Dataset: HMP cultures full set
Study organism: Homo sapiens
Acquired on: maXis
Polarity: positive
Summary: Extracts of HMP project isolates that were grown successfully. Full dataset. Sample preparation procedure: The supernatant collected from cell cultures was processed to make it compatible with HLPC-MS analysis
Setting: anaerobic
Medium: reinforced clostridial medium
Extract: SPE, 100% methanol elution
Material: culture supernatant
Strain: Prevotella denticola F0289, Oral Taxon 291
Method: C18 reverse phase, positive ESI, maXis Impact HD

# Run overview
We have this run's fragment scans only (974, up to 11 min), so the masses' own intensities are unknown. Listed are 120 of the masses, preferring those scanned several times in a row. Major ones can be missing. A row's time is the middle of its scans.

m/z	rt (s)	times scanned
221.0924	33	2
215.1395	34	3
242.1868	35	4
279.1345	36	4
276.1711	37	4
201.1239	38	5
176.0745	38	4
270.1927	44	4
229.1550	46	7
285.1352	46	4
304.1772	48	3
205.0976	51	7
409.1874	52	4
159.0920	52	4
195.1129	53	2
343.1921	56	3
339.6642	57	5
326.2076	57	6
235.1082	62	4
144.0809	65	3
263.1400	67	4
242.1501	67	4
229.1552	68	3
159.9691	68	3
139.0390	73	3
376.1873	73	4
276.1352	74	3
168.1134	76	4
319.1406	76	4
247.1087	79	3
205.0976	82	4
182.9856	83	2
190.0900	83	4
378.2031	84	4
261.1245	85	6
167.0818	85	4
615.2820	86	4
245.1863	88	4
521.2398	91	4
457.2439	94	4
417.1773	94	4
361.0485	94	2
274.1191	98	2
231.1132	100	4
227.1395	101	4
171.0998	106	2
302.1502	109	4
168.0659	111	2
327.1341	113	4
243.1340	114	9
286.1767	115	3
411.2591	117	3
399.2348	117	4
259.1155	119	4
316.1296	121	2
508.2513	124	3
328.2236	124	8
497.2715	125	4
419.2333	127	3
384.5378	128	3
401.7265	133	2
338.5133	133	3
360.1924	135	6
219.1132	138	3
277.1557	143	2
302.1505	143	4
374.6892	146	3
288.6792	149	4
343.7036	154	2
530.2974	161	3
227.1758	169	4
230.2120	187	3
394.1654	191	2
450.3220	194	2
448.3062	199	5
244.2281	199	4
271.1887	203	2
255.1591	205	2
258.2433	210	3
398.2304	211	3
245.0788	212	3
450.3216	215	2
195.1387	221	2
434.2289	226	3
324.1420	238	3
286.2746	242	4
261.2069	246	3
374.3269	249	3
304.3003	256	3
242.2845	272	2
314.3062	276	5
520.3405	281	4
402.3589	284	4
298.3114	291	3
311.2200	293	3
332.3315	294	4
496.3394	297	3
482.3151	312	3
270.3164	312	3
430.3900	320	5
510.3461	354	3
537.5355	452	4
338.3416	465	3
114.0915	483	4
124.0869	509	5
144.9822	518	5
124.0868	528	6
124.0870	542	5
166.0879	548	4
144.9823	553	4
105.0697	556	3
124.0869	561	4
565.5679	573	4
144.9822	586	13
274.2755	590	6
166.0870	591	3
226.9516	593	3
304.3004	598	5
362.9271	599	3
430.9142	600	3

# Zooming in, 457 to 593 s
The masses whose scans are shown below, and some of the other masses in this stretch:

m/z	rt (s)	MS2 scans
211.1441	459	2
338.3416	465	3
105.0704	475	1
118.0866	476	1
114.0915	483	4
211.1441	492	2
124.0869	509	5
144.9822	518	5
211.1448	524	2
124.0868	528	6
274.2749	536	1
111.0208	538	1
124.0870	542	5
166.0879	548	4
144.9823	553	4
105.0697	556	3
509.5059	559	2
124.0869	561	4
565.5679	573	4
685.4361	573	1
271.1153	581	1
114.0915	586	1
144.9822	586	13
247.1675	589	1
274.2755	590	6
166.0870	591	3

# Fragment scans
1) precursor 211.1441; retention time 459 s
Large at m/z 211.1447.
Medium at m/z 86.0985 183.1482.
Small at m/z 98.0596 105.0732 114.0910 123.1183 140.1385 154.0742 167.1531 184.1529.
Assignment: Tentatively Cyclo(proline-leucine), CC(C)CC1NC(=O)C2CCCN2C1=O or a related isomer (C11H18N2O2, [M+H]+). Estimated probability 0.61. Likely class: Carboxylic acids and derivatives.
Peak formulas, by exact mass:
- 211.1447: precursor
- 183.1482: C10H19N2O+
- 167.1531: C10H19N2+
- 154.0742: C7H10N2O2+•
- 114.0910: C6H12NO+
- 98.0596: C5H8NO+

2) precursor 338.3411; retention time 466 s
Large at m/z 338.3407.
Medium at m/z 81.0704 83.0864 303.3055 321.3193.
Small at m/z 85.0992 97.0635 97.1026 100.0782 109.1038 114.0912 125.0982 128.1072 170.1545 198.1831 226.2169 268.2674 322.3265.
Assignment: Ion formula C22H44NO+; adduct and structure open.

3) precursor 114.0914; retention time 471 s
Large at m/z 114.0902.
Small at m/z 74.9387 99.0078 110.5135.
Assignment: Tentative composition C6H12NO+. This scan alone may not settle the call.

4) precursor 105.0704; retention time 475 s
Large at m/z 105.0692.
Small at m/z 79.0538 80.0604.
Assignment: Ion formula C8H9+; adduct and structure open. Estimated probability 0.92.
Peak formulas, by exact mass:
- 105.0692: precursor
- 79.0538: C6H7+

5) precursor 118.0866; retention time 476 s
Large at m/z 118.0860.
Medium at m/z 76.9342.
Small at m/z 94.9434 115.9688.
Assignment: Ion formula C5H12NO2+; adduct and structure open. This scan alone may not settle the call.

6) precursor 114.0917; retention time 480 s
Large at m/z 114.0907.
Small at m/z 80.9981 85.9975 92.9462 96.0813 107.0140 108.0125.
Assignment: Ion C6H12NO+, likely [M+H]+ of C6H11NO; structure open.

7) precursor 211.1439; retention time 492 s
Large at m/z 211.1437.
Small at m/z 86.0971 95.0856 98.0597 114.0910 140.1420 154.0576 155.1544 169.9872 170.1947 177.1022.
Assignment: Ion formula C11H19N2O2+; adduct and structure open. Estimated probability 1.00. Likely class: Carboxylic acids and derivatives.
Peak formulas, by exact mass:
- 211.1437: precursor
- 177.1022: C10H13N2O+
- 155.1544: C9H19N2+
- 140.1420: C9H18N+
- 114.0910: C6H12NO+
- 98.0597: C5H8NO+
- 95.0856: C7H11+
- 86.0971: C5H12N+

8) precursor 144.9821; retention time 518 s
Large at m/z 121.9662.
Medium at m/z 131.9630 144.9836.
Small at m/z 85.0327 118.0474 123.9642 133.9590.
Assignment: Reads as inorganic or metal-containing ion. Estimated probability 0.80.

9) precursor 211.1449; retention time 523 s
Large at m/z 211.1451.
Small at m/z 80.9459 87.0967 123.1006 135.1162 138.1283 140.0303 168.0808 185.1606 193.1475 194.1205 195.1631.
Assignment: Tentative composition C11H19N2O2+.

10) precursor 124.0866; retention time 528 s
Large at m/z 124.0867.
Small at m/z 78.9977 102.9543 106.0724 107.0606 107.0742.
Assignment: Ion C6H10N3+, likely [M+H]+ of C6H9N3; structure open.

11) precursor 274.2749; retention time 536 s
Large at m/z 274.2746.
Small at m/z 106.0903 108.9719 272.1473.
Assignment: Tentative composition C16H36NO2+.

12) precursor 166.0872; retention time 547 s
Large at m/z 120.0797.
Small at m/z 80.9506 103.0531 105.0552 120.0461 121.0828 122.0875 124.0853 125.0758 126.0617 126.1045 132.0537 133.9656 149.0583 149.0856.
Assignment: Ion C9H12NO2+, likely [M+H]+ of C9H11NO2; structure open. Estimated probability 0.93.
Candidates, with the chance of each:
- Phenylalanine, NC(Cc1ccccc1)C(=O)O as [M+H]+ 22%
- Cinnamic acid, O=C(O)C=Cc1ccccc1 as [M+NH4]+ 5%
- other 73%
Peak formulas, by exact mass:
- 149.0583: C9H9O2+
- 120.0797: C8H10N+
- 103.0531: C8H7+

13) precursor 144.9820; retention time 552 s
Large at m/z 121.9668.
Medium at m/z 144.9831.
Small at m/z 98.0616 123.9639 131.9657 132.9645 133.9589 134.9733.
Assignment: Reads as inorganic or metal-containing ion. Estimated probability 0.80.

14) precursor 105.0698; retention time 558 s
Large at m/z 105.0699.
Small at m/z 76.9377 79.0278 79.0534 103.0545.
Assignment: Ion formula C8H9+; adduct and structure open.

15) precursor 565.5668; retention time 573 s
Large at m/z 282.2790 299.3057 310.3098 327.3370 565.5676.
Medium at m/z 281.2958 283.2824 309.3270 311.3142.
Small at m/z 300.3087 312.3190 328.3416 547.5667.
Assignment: [M+H]+ of C36H72N2O2; probably N-[2-(hexadecanoylamino)ethyl]octadecanamide, CCCCCCCCCCCCCCCCCC(=O)NCCNC(=O)CCCCCCCCCCCCCCC or a near isomer. Estimated probability 0.73. Likely class: Fatty Acyls.
Peak formulas, by exact mass:
- 565.5676: precursor
- 327.3370: C20H43N2O+
- 310.3098: C20H40NO+
- 309.3270: C20H41N2+
- 299.3057: C18H39N2O+
- 282.2790: C18H36NO+
- 281.2958: C18H37N2+

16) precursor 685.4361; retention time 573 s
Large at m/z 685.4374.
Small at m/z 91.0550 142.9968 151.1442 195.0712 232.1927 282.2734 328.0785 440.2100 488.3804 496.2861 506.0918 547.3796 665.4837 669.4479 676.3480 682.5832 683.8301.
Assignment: Tentative composition C42H63NaO4P+. This scan alone may not settle the call.

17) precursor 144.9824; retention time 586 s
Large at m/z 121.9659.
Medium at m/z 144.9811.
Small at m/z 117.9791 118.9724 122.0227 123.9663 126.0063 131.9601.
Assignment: Reads as inorganic or metal-containing ion. Estimated probability 0.80.

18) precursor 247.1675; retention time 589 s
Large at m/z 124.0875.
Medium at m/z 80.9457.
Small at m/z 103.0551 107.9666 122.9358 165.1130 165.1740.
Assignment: Tentative composition C12H19N6+. Estimated probability 0.82.
Peak formulas, by exact mass:
- 165.1130: C8H13N4+
- 124.0875: C6H10N3+
- 103.0551: C8H7+

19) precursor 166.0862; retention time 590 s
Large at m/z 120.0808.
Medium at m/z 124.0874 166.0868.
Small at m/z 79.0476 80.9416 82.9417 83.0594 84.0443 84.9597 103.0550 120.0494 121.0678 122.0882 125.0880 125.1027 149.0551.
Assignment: Tentatively Phenylalanine, NC(Cc1ccccc1)C(=O)O or a related isomer (C9H11NO2, [M+H]+). Estimated probability 0.69.
Candidates for C9H11NO2 [M+H]+, with the chance of each:
- Phenylalanine, NC(Cc1ccccc1)C(=O)O 44%
- other 56%
Peak formulas, by exact mass:
- 166.0868: precursor
- 120.0808: C8H10N+
- 103.0550: C8H7+

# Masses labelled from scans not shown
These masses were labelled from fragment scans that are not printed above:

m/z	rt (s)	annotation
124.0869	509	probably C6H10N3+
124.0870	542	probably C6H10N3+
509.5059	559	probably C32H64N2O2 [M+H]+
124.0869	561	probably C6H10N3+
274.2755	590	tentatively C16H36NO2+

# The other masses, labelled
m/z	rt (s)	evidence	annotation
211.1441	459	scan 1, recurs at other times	tentatively Cyclo(proline-leucine) or an isomer, C11H18N2O2 [M+H]+ (perhaps background, or a peak's tail)
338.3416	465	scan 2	probably C22H44NO+
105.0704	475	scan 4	C8H9+
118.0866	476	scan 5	probably C5H12NO2+
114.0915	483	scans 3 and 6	probably C6H11NO [M+H]+
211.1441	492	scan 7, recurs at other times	C11H19N2O2+ (perhaps background, or a peak's tail)
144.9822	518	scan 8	probably an inorganic or metal-containing ion
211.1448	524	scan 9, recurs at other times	tentatively C11H19N2O2+ (perhaps background, or a peak's tail)
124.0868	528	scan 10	probably C6H9N3 [M+H]+
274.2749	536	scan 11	tentatively C16H36NO2+
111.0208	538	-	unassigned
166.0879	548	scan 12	probably C9H11NO2 [M+H]+
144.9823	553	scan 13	probably an inorganic or metal-containing ion
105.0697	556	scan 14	probably C8H9+
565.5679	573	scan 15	likely N-[2-(hexadecanoylamino)ethyl]octadecanamide or an isomer, C36H72N2O2 [M+H]+, usually a lab contaminant
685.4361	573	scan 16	tentatively C42H63NaO4P+
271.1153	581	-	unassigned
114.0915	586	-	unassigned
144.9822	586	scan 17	probably an inorganic or metal-containing ion
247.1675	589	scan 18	tentatively C12H19N6+
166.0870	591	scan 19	tentatively Phenylalanine or an isomer, C9H11NO2 [M+H]+